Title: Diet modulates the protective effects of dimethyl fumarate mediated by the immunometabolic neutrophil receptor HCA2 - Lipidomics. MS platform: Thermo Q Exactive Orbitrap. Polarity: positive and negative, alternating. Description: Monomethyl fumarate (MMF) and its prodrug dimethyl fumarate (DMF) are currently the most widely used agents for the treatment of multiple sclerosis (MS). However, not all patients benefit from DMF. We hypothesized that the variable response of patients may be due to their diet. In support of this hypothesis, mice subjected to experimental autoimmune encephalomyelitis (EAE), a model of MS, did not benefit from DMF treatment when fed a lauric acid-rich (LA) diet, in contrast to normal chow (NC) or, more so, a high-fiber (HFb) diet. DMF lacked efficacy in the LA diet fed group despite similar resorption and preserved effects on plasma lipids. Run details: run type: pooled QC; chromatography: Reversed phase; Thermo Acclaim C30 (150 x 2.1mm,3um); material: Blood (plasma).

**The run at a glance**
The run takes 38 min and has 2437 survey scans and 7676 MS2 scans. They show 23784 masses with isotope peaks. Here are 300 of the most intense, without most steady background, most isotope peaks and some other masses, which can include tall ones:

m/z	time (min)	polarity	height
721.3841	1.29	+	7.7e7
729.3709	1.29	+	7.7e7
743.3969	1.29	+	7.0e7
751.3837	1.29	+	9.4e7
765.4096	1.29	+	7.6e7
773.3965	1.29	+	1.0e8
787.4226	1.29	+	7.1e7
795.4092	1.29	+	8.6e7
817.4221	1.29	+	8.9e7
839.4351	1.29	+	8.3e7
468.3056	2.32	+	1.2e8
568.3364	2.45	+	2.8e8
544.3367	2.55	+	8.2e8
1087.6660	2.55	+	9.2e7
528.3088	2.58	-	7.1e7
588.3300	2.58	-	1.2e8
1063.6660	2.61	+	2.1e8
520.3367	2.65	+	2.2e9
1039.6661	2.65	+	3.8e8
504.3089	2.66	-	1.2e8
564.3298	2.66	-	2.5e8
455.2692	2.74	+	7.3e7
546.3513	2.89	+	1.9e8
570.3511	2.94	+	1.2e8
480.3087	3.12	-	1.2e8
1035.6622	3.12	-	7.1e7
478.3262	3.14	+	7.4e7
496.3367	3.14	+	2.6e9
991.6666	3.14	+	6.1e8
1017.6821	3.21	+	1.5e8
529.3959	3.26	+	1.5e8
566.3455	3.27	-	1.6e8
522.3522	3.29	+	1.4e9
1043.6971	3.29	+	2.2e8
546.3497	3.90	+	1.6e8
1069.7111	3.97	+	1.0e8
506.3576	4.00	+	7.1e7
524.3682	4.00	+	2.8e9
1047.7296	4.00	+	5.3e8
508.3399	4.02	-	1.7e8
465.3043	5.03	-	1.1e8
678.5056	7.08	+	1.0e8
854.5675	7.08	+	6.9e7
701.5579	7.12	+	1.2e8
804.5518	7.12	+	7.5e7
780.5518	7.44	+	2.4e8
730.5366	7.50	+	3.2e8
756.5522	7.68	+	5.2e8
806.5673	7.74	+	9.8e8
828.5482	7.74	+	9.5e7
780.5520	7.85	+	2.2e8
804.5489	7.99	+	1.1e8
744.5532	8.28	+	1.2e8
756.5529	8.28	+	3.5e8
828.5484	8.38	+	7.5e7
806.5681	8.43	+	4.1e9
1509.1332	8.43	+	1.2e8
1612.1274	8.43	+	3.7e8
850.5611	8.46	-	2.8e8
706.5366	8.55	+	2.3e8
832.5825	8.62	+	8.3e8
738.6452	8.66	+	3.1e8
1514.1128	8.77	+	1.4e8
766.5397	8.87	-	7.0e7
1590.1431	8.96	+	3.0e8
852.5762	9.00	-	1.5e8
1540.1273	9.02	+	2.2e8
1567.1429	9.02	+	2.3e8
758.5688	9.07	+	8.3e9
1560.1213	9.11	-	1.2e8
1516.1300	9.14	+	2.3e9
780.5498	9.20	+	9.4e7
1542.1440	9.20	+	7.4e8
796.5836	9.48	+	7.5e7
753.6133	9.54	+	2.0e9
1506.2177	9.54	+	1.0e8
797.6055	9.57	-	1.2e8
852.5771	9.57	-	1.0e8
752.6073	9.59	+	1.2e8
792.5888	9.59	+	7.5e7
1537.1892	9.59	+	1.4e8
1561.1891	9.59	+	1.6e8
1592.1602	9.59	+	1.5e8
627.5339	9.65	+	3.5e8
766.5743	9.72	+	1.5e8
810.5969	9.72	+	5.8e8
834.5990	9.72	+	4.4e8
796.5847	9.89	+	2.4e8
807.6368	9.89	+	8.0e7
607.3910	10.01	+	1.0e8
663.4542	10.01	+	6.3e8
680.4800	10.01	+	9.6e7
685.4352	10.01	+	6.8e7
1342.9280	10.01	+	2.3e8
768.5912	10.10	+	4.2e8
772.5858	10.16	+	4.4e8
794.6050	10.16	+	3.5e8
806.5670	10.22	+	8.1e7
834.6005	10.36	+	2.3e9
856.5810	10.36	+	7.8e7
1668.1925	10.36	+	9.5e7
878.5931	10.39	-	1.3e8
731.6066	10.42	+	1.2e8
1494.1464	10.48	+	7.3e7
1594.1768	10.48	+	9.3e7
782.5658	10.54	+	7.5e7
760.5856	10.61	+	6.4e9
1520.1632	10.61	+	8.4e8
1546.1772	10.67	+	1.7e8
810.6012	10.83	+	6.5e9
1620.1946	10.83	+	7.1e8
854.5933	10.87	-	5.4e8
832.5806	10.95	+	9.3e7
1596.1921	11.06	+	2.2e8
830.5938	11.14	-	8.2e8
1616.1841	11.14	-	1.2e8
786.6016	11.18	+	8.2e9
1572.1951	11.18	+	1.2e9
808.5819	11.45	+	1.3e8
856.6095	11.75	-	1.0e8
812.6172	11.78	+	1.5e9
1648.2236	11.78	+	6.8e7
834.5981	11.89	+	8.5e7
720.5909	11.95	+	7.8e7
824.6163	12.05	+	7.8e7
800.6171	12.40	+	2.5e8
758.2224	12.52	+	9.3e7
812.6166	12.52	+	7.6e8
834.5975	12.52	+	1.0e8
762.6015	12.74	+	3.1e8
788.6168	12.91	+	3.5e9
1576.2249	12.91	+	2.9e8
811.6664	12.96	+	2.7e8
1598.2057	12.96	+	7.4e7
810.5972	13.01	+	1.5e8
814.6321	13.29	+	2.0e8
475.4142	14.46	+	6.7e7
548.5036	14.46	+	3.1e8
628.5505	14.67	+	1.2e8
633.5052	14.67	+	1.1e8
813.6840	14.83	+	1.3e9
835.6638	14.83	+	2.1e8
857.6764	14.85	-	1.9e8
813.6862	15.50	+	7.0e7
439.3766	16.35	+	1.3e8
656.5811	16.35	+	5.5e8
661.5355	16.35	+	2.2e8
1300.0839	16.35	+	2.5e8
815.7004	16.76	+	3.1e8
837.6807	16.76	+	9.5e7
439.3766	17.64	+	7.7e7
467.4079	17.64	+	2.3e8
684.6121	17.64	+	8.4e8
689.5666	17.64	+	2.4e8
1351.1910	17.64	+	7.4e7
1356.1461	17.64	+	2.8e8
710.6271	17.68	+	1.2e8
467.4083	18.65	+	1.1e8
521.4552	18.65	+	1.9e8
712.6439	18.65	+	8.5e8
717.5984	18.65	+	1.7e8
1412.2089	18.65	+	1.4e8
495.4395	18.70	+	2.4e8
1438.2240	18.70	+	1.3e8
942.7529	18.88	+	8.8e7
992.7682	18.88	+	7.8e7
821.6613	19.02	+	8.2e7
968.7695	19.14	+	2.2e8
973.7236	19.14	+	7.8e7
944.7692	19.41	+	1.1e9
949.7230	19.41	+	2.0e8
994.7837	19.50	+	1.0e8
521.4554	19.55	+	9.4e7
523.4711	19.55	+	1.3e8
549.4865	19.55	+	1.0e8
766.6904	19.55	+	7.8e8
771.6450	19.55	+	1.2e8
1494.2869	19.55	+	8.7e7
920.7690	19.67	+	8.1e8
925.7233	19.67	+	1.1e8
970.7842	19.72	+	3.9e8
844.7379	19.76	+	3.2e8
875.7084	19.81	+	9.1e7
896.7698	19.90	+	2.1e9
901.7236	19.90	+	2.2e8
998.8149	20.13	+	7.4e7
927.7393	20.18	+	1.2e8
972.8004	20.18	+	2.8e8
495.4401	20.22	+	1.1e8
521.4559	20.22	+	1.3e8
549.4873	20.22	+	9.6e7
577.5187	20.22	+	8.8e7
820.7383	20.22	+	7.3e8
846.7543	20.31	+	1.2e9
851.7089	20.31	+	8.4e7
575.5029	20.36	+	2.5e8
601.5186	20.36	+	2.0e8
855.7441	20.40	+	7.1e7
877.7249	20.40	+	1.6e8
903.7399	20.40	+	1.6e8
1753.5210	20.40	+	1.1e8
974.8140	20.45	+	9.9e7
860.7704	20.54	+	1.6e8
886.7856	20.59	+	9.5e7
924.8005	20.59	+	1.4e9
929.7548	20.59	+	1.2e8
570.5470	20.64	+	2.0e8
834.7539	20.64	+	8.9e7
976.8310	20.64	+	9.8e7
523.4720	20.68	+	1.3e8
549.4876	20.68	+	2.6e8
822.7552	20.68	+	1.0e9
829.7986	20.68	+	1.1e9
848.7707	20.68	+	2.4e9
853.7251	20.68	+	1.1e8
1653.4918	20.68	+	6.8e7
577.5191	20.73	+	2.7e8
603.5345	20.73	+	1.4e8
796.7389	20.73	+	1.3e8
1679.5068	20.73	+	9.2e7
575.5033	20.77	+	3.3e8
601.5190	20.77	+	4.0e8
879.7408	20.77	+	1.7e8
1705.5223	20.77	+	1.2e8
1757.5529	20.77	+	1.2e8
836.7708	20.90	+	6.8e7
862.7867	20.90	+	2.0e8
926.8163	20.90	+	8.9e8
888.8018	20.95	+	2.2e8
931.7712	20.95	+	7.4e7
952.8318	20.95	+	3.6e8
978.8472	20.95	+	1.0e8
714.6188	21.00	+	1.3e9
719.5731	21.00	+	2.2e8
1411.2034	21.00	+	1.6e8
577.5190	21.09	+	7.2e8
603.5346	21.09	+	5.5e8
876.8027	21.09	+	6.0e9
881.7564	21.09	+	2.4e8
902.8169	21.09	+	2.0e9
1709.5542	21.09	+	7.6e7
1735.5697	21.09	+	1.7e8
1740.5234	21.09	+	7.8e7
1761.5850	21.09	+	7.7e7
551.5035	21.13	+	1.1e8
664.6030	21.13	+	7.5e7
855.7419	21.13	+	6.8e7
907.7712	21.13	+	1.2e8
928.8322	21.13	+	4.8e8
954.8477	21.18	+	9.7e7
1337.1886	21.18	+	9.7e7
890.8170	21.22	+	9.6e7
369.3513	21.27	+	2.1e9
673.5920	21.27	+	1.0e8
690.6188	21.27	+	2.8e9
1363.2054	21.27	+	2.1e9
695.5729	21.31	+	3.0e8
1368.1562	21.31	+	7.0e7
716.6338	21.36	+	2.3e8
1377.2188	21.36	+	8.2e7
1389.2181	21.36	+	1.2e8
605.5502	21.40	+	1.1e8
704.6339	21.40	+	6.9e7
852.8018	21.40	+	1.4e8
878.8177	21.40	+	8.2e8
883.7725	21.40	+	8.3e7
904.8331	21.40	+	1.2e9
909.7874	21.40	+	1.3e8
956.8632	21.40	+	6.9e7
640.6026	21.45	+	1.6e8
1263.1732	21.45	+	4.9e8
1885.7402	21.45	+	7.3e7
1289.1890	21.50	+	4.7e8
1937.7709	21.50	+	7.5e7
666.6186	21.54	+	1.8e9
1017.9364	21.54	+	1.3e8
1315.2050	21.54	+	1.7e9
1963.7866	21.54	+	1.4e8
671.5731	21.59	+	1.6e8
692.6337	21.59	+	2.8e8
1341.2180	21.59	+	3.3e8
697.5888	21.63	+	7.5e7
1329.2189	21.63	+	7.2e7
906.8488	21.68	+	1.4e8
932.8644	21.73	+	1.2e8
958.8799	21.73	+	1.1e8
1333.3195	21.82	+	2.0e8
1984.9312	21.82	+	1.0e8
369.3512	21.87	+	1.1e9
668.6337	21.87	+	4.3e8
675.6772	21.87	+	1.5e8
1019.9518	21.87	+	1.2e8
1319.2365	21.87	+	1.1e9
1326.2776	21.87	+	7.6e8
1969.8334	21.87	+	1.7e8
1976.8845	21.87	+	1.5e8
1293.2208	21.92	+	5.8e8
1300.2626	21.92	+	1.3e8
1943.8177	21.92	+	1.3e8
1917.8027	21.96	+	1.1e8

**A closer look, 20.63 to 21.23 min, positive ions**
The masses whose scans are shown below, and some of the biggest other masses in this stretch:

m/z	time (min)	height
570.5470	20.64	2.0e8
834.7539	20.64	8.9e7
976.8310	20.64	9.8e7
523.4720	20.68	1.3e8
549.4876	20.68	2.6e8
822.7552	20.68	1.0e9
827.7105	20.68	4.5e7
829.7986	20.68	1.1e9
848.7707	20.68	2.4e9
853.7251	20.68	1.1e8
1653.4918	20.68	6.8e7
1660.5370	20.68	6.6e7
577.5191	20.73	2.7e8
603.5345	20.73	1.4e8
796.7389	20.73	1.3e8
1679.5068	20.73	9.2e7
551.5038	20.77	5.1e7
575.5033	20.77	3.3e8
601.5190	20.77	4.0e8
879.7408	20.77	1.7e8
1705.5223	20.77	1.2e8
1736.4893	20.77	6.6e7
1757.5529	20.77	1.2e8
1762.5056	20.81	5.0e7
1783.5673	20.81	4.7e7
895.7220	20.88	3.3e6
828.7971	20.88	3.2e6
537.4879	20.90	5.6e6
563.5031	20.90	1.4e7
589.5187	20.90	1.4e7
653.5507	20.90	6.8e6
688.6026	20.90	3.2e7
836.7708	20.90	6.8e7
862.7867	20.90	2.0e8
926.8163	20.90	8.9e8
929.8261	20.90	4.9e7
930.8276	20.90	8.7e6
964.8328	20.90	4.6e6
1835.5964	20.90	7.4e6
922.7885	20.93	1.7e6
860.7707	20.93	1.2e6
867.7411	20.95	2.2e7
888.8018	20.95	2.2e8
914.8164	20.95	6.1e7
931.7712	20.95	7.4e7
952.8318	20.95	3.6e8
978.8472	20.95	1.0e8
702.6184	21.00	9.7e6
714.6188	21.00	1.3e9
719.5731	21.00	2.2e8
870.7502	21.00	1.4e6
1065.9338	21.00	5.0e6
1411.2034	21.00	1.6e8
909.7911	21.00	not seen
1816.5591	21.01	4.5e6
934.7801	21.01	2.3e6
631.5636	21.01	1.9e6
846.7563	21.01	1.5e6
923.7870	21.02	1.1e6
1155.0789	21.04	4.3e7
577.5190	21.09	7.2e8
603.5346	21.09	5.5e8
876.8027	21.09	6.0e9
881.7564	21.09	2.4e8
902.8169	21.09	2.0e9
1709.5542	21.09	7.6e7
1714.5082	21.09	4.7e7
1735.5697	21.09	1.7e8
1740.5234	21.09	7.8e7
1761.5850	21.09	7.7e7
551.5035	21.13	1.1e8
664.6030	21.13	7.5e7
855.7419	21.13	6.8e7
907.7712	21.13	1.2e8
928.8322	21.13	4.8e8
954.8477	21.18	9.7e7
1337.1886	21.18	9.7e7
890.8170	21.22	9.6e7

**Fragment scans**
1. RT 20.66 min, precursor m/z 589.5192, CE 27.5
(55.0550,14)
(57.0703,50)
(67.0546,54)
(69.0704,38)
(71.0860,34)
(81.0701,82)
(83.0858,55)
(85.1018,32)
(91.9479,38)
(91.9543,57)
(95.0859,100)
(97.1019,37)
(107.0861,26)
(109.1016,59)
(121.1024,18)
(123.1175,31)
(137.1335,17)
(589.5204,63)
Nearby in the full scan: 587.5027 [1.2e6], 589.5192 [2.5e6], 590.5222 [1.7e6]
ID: C38H69O4+; most likely C38H70O5 as [M+H-H2O]+. No structure assigned. Class: Glycerolipids.
Peak formulas, by exact mass:
- 589.5204 C38H69O4+ (precursor)
- 137.1335 C10H17+
- 123.1175 C9H15+
- 121.1024 C9H13+
- 109.1016 C8H13+
- 107.0861 C8H11+
- 97.1019 C7H13+
- 95.0859 C7H11+
- 85.1018 C6H13+
- 83.0858 C6H11+
- 81.0701 C6H9+
- 71.0860 C5H11+
- 69.0704 C5H9+
- 67.0546 C5H7+
- 57.0703 C4H9+
- 55.0550 C4H7+

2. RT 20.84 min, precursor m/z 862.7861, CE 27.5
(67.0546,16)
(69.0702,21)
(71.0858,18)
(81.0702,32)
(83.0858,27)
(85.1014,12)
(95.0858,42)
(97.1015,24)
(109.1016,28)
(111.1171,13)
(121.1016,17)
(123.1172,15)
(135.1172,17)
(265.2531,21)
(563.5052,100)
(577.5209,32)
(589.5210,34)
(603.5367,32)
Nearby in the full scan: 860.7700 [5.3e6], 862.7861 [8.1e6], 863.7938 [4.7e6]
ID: Level 3: TG 51:2 | C54H100O6 | [M+NH4]+. Only the total of carbons and double bonds is known.
Peak formulas, by exact mass:
- 603.5367 C39H71O4+
- 589.5210 C38H69O4+
- 577.5209 C37H69O4+
- 563.5052 C36H67O4+
- 265.2531 C18H33O+
- 135.1172 C10H15+
- 123.1172 C9H15+
- 121.1016 C9H13+
- 111.1171 C8H15+
- 109.1016 C8H13+
- 97.1015 C7H13+
- 95.0858 C7H11+
- 85.1014 C6H13+
- 83.0858 C6H11+
- 81.0702 C6H9+
- 71.0858 C5H11+
- 69.0702 C5H9+
- 67.0546 C5H7+

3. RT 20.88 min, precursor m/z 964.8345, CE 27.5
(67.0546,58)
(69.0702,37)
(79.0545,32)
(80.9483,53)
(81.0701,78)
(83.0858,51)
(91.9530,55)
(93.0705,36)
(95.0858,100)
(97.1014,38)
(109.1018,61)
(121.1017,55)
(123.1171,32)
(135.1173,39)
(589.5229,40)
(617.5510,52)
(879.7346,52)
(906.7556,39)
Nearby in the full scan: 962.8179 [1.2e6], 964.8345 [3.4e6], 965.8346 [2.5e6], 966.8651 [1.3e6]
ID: Best ion formula, uncertain: C62H110NO6+.
Peak formulas, by exact mass:
- 906.7556 C58H100NO6+ (loss of C4H10)
- 617.5510 C40H73O4+
- 589.5229 C38H69O4+
- 135.1173 C10H15+
- 123.1171 C9H15+
- 121.1017 C9H13+
- 109.1018 C8H13+
- 97.1014 C7H13+
- 95.0858 C7H11+
- 93.0705 C7H9+
- 83.0858 C6H11+
- 81.0701 C6H9+
- 79.0545 C6H7+
- 69.0702 C5H9+
- 67.0546 C5H7+

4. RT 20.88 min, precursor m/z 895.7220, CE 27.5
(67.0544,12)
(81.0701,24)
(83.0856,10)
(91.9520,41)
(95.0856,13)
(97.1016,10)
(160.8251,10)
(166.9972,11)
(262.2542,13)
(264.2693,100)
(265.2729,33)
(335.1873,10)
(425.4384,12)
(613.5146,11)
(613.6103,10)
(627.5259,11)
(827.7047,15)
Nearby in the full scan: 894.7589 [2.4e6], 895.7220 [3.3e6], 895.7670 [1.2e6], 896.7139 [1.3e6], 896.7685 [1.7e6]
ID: Best ion formula, uncertain: C55H100KO6+. This ion alone may not settle the call.

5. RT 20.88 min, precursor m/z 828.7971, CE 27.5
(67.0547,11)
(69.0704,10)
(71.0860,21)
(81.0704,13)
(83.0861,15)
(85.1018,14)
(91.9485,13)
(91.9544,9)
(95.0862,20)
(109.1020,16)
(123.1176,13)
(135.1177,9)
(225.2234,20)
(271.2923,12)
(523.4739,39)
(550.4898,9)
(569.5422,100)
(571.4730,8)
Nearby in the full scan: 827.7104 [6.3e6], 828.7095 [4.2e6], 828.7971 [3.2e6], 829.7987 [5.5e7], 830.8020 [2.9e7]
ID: Small ions: 135.1177 C10H15+, 123.1176 C9H15+, 109.1020 C8H13+, 95.0862 C7H11+, 85.1018 C6H13+, 83.0861 C6H11+, 81.0704 C6H9+, 71.0860 C5H11+, 69.0704 C5H9+, 67.0547 C5H7+. Formula: undetermined. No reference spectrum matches. The spectrum may be mixed.

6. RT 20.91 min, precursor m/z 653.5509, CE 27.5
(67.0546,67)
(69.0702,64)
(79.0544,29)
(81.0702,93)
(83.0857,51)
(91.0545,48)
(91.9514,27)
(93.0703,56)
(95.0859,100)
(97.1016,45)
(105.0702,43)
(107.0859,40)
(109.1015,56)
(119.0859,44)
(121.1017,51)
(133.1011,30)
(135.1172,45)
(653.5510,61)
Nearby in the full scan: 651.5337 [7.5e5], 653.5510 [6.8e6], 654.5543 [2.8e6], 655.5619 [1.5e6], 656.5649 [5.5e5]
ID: Composition C43H73O4+; not identified further. Class: Glycerolipids.
Peak formulas, by exact mass:
- 653.5510 C43H73O4+ (precursor)
- 135.1172 C10H15+
- 133.1011 C10H13+
- 121.1017 C9H13+
- 119.0859 C9H11+
- 109.1015 C8H13+
- 107.0859 C8H11+
- 105.0702 C8H9+
- 97.1016 C7H13+
- 95.0859 C7H11+
- 93.0703 C7H9+
- 91.0545 C7H7+
- 83.0857 C6H11+
- 81.0702 C6H9+
- 79.0544 C6H7+
- 69.0702 C5H9+
- 67.0546 C5H7+

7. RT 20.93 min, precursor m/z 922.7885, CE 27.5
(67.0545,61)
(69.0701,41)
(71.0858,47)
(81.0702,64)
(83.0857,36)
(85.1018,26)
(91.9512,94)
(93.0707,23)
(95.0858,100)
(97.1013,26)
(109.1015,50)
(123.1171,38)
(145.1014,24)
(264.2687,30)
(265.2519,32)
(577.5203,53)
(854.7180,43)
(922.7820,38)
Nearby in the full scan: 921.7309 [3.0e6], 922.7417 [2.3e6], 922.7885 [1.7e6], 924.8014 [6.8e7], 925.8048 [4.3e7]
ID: Best ion formula, uncertain: C59H104NO6+. The spectrum may be mixed.
Peak formulas, by exact mass:
- 922.7820 C59H104NO6+ (precursor)
- 577.5203 C37H69O4+
- 265.2519 C18H33O+
- 264.2687 C18H34N+
- 145.1014 C11H13+
- 123.1171 C9H15+
- 109.1015 C8H13+
- 97.1013 C7H13+
- 95.0858 C7H11+
- 93.0707 C7H9+
- 85.1018 C6H13+
- 83.0857 C6H11+
- 81.0702 C6H9+
- 71.0858 C5H11+
- 69.0701 C5H9+
- 67.0545 C5H7+

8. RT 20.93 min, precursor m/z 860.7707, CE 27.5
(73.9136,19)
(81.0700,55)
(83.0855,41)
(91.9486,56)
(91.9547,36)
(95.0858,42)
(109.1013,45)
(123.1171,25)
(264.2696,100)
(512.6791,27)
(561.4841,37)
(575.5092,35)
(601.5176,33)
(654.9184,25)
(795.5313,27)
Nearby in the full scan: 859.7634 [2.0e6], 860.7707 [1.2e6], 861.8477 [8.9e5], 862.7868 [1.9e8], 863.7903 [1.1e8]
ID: Best ion formula, uncertain: C54H102NO6+. Class: Glycerolipids.
Peak formulas, by exact mass:
- 601.5176 C39H69O4+
- 575.5092 C37H67O4+
- 264.2696 C18H34N+
- 123.1171 C9H15+
- 109.1013 C8H13+
- 95.0858 C7H11+
- 83.0855 C6H11+
- 81.0700 C6H9+

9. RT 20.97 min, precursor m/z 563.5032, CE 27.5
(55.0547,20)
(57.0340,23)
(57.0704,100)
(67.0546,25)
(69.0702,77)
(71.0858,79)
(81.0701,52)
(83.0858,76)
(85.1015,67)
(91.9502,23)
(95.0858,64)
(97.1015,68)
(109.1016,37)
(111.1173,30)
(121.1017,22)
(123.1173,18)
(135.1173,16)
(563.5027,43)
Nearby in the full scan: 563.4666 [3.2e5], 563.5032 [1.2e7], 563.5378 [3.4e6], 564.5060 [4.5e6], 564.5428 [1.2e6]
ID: Elutes with scan 2, which has this ion among its fragments, so it may be a piece broken off in the ion source. From this scan alone: Composition C36H67O4+; not identified further. Class: Glycerolipids.
Peak formulas, by exact mass:
- 563.5027 C36H67O4+ (precursor)
- 135.1173 C10H15+
- 123.1173 C9H15+
- 121.1017 C9H13+
- 111.1173 C8H15+
- 109.1016 C8H13+
- 97.1015 C7H13+
- 95.0858 C7H11+
- 85.1015 C6H13+
- 83.0858 C6H11+
- 81.0701 C6H9+
- 71.0858 C5H11+
- 69.0702 C5H9+
- 67.0546 C5H7+
- 57.0704 C4H9+
- 57.0340 C3H5O+
- 55.0547 C4H7+

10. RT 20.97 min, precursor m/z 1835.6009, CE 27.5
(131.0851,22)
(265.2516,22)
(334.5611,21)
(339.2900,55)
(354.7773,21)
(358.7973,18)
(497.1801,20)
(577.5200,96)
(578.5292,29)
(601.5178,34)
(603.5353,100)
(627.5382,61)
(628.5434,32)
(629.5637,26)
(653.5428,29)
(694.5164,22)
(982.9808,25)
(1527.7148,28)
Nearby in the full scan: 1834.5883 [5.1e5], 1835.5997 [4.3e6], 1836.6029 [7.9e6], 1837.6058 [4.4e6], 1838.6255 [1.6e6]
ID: Best ion formula, uncertain: C118H212NO12+. This ion alone may not settle the call. Much of the strong signal is not assigned to this ion.

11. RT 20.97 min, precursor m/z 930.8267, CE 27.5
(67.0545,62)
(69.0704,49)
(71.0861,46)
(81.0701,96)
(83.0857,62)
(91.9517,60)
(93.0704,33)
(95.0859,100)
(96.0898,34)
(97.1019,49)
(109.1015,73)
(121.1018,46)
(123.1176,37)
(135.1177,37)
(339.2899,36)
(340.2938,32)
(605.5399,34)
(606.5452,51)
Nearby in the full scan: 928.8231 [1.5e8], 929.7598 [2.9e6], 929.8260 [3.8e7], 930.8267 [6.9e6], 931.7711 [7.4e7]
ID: Best ion formula, uncertain: C59H110NO6+. The selected precursor is its M+2 isotope peak.

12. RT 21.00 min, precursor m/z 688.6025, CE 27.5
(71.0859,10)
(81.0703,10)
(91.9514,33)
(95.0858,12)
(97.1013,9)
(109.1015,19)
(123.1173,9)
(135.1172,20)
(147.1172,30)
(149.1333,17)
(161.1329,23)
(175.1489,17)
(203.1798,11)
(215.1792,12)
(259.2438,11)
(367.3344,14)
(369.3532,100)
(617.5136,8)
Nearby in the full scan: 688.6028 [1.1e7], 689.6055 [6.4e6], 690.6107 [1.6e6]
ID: Lipid: CE 20:5 (C47H74O2, [M+NH4]+). The chain is known only by its carbons and double bonds.
Peak formulas, by exact mass:
- 369.3532 C27H45+
- 367.3344 C27H43+
- 259.2438 C19H31+
- 215.1792 C16H23+
- 203.1798 C15H23+
- 175.1489 C13H19+
- 161.1329 C12H17+
- 149.1333 C11H17+
- 147.1172 C11H15+
- 135.1172 C10H15+
- 123.1173 C9H15+
- 109.1015 C8H13+
- 97.1013 C7H13+
- 95.0858 C7H11+
- 81.0703 C6H9+
- 71.0859 C5H11+

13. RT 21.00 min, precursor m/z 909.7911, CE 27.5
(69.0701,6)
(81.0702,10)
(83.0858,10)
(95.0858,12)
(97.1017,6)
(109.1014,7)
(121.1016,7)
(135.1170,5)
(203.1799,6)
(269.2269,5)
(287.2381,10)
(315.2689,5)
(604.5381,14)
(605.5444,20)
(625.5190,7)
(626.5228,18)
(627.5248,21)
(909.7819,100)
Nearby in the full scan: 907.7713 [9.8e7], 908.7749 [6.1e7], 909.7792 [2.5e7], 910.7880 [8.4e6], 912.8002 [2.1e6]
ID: Small ions: 135.1170 C10H15+, 121.1016 C9H13+, 109.1014 C8H13+, 97.1017 C7H13+, 95.0858 C7H11+, 83.0858 C6H11+, 81.0702 C6H9+, 69.0701 C5H9+. Formula: undetermined. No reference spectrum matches.

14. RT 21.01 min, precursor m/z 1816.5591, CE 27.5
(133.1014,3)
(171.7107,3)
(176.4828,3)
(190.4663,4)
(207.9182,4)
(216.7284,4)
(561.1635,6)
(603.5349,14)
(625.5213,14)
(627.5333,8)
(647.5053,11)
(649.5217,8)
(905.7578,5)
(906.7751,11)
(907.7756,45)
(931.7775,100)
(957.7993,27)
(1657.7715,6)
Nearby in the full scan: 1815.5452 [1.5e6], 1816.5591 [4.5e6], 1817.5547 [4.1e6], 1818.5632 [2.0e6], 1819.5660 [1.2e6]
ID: Composition C116H208NaO12+; not identified further. This ion alone may not settle the call. Much of the strong signal is not assigned to this ion.

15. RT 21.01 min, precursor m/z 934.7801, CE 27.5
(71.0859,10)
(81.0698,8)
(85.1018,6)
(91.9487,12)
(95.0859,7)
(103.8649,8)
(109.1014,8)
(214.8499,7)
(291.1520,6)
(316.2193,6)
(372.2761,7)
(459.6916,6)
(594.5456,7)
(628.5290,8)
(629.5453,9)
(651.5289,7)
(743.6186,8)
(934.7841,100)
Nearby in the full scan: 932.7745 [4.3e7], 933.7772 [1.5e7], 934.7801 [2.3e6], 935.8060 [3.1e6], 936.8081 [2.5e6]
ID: Best ion formula, uncertain: C60H104NO6+. This scan alone may not settle the call.
Peak formulas, by exact mass:
- 934.7841 C60H104NO6+ (precursor)
- 743.6186 C47H83O6+ (loss of C13H21N)
- 628.5290 C40H70NO4+
- 594.5456 C37H72NO4+
- 372.2761 C20H38NO5+
- 109.1014 C8H13+
- 95.0859 C7H11+
- 85.1018 C6H13+
- 81.0698 C6H9+
- 71.0859 C5H11+

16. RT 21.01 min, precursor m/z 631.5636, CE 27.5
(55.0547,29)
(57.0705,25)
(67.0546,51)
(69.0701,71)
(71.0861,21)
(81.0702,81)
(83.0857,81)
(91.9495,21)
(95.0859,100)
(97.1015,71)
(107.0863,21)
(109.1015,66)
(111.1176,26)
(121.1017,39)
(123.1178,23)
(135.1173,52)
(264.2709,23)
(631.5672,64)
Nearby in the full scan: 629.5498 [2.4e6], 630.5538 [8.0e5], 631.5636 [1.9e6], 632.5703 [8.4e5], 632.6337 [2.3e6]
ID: Composition C41H75O4+; not identified further.
Peak formulas, by exact mass:
- 631.5672 C41H75O4+ (precursor)
- 135.1173 C10H15+
- 123.1178 C9H15+
- 121.1017 C9H13+
- 111.1176 C8H15+
- 109.1015 C8H13+
- 107.0863 C8H11+
- 97.1015 C7H13+
- 95.0859 C7H11+
- 83.0857 C6H11+
- 81.0702 C6H9+
- 71.0861 C5H11+
- 69.0701 C5H9+
- 67.0546 C5H7+
- 57.0705 C4H9+
- 55.0547 C4H7+

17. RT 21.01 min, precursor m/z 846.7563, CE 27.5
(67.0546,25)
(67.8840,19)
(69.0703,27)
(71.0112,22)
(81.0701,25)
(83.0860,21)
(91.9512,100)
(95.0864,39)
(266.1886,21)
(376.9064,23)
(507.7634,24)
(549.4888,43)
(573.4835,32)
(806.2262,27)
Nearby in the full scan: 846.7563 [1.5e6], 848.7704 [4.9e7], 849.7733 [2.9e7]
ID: Composition C53H100NO6+; not identified further. This scan alone may not settle the call.

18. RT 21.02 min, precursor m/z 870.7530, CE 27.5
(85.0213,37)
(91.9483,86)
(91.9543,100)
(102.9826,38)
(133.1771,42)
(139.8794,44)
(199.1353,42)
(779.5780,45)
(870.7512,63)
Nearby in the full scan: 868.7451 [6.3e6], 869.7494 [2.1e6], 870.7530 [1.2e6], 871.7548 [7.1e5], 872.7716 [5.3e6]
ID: Composition C53H101NNaO6+; not identified further. This ion alone may not settle the call. Much of the strong signal is not assigned to this ion.

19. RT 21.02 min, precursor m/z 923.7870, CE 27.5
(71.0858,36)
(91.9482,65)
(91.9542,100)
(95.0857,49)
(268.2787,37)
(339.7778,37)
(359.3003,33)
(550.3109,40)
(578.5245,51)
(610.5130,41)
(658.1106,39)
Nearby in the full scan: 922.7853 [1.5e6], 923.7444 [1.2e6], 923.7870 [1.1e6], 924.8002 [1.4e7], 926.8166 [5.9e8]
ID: Best ion formula, uncertain: C59H104NO6+. The selected precursor is its M+1 isotope peak. The spectrum may be mixed.

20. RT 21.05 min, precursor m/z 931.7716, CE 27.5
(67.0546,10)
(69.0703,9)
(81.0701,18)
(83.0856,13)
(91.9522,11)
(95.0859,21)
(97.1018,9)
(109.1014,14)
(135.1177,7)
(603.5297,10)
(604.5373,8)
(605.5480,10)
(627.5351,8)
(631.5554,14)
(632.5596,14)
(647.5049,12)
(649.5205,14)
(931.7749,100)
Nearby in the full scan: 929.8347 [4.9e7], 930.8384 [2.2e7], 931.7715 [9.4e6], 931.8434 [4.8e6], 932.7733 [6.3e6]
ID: Best ion formula, uncertain: C59H104NaO6+.
Peak formulas, by exact mass:
- 931.7749 C59H104NaO6+ (precursor)
- 647.5049 C41H68NaO4+
- 603.5297 C37H72NaO4+
- 135.1177 C10H15+
- 109.1014 C8H13+
- 97.1018 C7H13+
- 95.0859 C7H11+
- 83.0856 C6H11+
- 81.0701 C6H9+
- 69.0703 C5H9+
- 67.0546 C5H7+

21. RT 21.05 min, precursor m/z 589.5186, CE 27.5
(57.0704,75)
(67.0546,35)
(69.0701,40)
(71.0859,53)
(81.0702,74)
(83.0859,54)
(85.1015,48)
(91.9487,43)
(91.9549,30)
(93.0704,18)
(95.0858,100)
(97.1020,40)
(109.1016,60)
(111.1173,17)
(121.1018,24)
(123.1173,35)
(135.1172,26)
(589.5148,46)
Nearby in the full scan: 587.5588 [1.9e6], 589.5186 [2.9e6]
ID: This mass peaks at the same time as that of scan 2, whose fragments include this mass, so it may be a piece broken off in the ion source. Without that clue: C38H69O4+; most likely C38H70O5 as [M+H-H2O]+. No structure assigned. Class: Glycerolipids.
Peak formulas, by exact mass:
- 589.5148 C38H69O4+ (precursor)
- 135.1172 C10H15+
- 123.1173 C9H15+
- 121.1018 C9H13+
- 111.1173 C8H15+
- 109.1016 C8H13+
- 97.1020 C7H13+
- 95.0858 C7H11+
- 93.0704 C7H9+
- 85.1015 C6H13+
- 83.0859 C6H11+
- 81.0702 C6H9+
- 71.0859 C5H11+
- 69.0701 C5H9+
- 67.0546 C5H7+
- 57.0704 C4H9+

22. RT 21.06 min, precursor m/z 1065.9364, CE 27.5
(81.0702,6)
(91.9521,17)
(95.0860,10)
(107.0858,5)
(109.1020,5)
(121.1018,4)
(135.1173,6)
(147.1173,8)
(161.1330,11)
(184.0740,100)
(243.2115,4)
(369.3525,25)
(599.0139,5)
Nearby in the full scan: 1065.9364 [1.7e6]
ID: Small ions: 161.1330 C12H17+, 147.1173 C11H15+, 135.1173 C10H15+, 109.1020 C8H13+, 107.0858 C8H11+, 95.0860 C7H11+, 81.0702 C6H9+. Formula: undetermined. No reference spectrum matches.

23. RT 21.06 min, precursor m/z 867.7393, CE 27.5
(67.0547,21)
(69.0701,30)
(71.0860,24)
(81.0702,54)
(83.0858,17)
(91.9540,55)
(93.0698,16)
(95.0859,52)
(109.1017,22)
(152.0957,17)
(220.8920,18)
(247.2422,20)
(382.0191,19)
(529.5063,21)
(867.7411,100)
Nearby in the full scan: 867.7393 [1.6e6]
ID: This mass peaks at the same time as that of scan 2, and the two masses fit one molecule, C54H100O6, as [M+NH4]+ there and [M+Na]+ here. So this ion is probably C54H100NaO6+.
Peak formulas, by exact mass:
- 867.7411 C54H100NaO6+ (precursor)
- 109.1017 C8H13+
- 95.0859 C7H11+
- 93.0698 C7H9+
- 83.0858 C6H11+
- 81.0702 C6H9+
- 71.0860 C5H11+
- 69.0701 C5H9+
- 67.0547 C5H7+

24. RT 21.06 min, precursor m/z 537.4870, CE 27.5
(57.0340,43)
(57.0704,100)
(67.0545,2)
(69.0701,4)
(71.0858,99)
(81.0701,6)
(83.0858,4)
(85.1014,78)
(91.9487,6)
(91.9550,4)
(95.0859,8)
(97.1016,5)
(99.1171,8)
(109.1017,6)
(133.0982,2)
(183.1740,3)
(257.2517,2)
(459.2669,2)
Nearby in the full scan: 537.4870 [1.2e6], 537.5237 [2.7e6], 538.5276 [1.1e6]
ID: Best ion formula, uncertain: C34H65O4+. The spectrum may be mixed.
Peak formulas, by exact mass:
- 109.1017 C8H13+
- 99.1171 C7H15+
- 97.1016 C7H13+
- 95.0859 C7H11+
- 85.1014 C6H13+
- 83.0858 C6H11+
- 81.0701 C6H9+
- 71.0858 C5H11+
- 57.0704 C4H9+
- 57.0340 C3H5O+

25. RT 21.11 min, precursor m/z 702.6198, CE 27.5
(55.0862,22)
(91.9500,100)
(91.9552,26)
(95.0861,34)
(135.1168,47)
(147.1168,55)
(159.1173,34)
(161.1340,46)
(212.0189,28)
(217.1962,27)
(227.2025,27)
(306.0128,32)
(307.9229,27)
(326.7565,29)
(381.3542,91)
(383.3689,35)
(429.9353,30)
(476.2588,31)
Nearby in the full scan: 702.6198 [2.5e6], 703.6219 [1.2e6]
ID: Small ions: 161.1340 C12H17+, 159.1173 C12H15+, 95.0861 C7H11+. Formula: undetermined. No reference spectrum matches.

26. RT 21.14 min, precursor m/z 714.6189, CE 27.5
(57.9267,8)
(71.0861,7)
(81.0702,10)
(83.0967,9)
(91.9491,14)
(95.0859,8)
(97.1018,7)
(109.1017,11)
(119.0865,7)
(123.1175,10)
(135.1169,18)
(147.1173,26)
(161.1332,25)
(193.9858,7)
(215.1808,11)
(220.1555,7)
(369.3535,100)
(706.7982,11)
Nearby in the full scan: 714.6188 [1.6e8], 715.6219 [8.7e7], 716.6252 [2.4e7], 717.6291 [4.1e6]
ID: Lipid: CE 22:6 (C49H76O2, [M+NH4]+).
Peak formulas, by exact mass:
- 369.3535 C27H45+
- 215.1808 C16H23+
- 161.1332 C12H17+
- 147.1173 C11H15+
- 135.1169 C10H15+
- 123.1175 C9H15+
- 119.0865 C9H11+
- 109.1017 C8H13+
- 97.1018 C7H13+
- 95.0859 C7H11+
- 81.0702 C6H9+
- 71.0861 C5H11+

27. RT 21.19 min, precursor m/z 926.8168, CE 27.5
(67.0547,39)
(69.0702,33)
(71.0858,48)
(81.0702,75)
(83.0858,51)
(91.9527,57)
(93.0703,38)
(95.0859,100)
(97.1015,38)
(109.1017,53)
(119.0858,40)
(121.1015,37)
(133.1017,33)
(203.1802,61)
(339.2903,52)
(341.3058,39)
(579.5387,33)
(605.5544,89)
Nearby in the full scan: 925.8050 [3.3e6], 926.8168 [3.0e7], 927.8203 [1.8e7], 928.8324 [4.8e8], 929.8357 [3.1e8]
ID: Level 3: TG 56:5 | C59H104O6 | [M+NH4]+. Only the total of carbons and double bonds is known.
Peak formulas, by exact mass:
- 605.5544 C39H73O4+
- 579.5387 C37H71O4+
- 341.3058 C21H41O3+
- 339.2903 C21H39O3+
- 203.1802 C15H23+
- 133.1017 C10H13+
- 121.1015 C9H13+
- 119.0858 C9H11+
- 109.1017 C8H13+
- 97.1015 C7H13+
- 95.0859 C7H11+
- 93.0703 C7H9+
- 83.0858 C6H11+
- 81.0702 C6H9+
- 71.0858 C5H11+
- 69.0702 C5H9+
- 67.0547 C5H7+

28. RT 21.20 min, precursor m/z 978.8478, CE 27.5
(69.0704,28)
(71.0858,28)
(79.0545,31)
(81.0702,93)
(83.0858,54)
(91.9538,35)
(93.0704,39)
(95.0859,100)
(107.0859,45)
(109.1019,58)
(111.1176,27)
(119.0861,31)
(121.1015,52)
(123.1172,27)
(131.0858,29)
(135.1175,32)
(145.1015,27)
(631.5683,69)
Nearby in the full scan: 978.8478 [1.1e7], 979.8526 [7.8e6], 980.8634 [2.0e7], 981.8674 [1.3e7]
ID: Composition C63H112NO6+; not identified further. Class: Glycerolipids.
Peak formulas, by exact mass:
- 631.5683 C41H75O4+
- 145.1015 C11H13+
- 135.1175 C10H15+
- 131.0858 C10H11+
- 123.1172 C9H15+
- 121.1015 C9H13+
- 119.0861 C9H11+
- 111.1176 C8H15+
- 109.1019 C8H13+
- 107.0859 C8H11+
- 95.0859 C7H11+
- 93.0704 C7H9+
- 83.0858 C6H11+
- 81.0702 C6H9+
- 79.0545 C6H7+
- 71.0858 C5H11+
- 69.0704 C5H9+

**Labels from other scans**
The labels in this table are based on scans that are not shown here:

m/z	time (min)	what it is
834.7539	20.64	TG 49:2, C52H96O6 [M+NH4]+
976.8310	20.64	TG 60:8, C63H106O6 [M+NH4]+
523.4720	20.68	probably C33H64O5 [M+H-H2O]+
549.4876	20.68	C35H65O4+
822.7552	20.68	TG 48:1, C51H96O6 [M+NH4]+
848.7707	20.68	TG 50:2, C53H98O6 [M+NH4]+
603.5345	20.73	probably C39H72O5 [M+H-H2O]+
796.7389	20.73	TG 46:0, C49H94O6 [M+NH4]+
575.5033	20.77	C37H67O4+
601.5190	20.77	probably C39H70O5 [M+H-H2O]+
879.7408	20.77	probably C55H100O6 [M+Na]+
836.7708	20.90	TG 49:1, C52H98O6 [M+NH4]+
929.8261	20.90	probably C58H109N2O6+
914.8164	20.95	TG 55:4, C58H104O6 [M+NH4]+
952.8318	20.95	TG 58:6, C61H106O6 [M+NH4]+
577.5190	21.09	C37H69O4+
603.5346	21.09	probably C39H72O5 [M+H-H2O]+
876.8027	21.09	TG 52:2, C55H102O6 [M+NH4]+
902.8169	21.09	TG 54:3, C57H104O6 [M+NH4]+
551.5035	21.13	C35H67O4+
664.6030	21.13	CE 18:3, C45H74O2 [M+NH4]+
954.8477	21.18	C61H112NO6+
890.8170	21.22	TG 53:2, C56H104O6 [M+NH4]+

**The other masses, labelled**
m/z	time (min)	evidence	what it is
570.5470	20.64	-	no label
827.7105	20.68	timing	probably [M+Na]+ of the molecule that gives 822.7552 (TG 48:1)
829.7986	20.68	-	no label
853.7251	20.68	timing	probably [M+Na]+ of the molecule that gives 848.7707 (TG 50:2)
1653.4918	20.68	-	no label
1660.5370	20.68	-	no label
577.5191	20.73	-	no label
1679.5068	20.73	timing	probably [2M+NH4]+ of the molecule that gives 848.7707 (TG 50:2)
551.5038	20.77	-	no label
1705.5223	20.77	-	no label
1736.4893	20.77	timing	probably [2M+Na]+ of the molecule that gives 879.7408 (C55H100O6)
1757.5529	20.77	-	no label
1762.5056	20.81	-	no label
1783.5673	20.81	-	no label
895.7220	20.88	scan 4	tentatively C55H100KO6+
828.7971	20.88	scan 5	no label
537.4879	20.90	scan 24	tentatively C34H65O4+ (the spectrum may be mixed)
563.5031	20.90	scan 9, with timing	C36H67O4+, probably an in-source fragment of the molecule that gives 862.7867 (TG 51:2)
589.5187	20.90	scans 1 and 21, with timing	C38H69O4+, probably an in-source fragment of the molecule that gives 862.7867 (TG 51:2)
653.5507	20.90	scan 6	C43H73O4+
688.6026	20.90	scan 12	CE 20:5, C47H74O2 [M+NH4]+
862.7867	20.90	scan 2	TG 51:2, C54H100O6 [M+NH4]+
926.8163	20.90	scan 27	TG 56:5, C59H104O6 [M+NH4]+
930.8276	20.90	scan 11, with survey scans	probably an isotope peak of 929.8261
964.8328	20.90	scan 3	tentatively C62H110NO6+
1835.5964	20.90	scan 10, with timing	probably [2M+NH4]+ of the molecule that gives 926.8163 (TG 56:5)
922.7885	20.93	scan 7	tentatively C59H104NO6+ (the spectrum may be mixed)
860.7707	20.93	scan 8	tentatively C54H102NO6+
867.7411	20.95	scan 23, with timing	probably [M+Na]+ of the molecule that gives 862.7867 (TG 51:2)
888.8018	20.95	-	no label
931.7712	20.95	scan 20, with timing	probably [M+Na]+ of the molecule that gives 926.8163 (TG 56:5)
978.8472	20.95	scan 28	C63H112NO6+
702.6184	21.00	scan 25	no label
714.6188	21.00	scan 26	CE 22:6, C49H76O2 [M+NH4]+
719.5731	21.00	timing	probably [M+Na]+ of the molecule that gives 714.6188 (CE 22:6)
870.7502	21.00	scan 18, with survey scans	probably an isotope peak of 867.7411, and not the ion that its scan alone suggests
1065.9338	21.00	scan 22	no label
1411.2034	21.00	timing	probably [2M+NH4]+ of the molecule that gives 714.6188 (CE 22:6)
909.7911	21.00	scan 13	no label
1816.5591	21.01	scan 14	probably C116H208NaO12+ (the spectrum may be mixed)
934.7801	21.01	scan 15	tentatively C60H104NO6+
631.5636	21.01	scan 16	C41H75O4+
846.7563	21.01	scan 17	probably C53H100NO6+
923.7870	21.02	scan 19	perhaps an isotope peak of C59H104NO6+
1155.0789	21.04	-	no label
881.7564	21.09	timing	probably [M+Na]+ of the molecule that gives 876.8027 (TG 52:2)
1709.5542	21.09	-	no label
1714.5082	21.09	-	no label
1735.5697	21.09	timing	probably [2M+NH4]+ of the molecule that gives 876.8027 (TG 52:2)
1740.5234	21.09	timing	probably [2M+Na]+ of the molecule that gives 876.8027 (TG 52:2)
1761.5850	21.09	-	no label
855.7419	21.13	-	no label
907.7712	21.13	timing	probably [M+Na]+ of the molecule that gives 902.8169 (TG 54:3)
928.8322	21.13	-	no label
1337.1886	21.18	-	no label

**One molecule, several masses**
- At 20.68 min, 3 masses probably come from one molecule, TG 50:2 (C53H98O6): 848.7707 [M+NH4]+, 853.7251 [M+Na]+ and 1679.5068 [2M+NH4]+.
- At 20.68 min, 2 masses probably come from one molecule, TG 48:1 (C51H96O6): 822.7552 [M+NH4]+ and 827.7105 [M+Na]+.
- At 20.77 min, 2 masses probably come from one molecule, C55H100O6: 879.7408 [M+Na]+ and 1736.4893 [2M+Na]+.
- At 20.90 min, 3 masses probably come from one molecule, TG 56:5 (C59H104O6): 926.8163 [M+NH4]+, 931.7712 [M+Na]+ and 1835.5964 [2M+NH4]+.
- At 20.90 min, 4 masses probably come from one molecule, TG 51:2 (C54H100O6): 862.7867 [M+NH4]+, 867.7411 [M+Na]+, 563.5031 fragment and 589.5187 fragment.
- At 21.00 min, 3 masses probably come from one molecule, CE 22:6 (C49H76O2): 714.6188 [M+NH4]+, 719.5731 [M+Na]+ and 1411.2034 [2M+NH4]+.
- At 21.09 min, 4 masses probably come from one molecule, TG 52:2 (C55H102O6): 876.8027 [M+NH4]+, 881.7564 [M+Na]+, 1740.5234 [2M+Na]+ and 1735.5697 [2M+NH4]+.
- At 21.09 min, 2 masses probably come from one molecule, TG 54:3 (C57H104O6): 902.8169 [M+NH4]+ and 907.7712 [M+Na]+.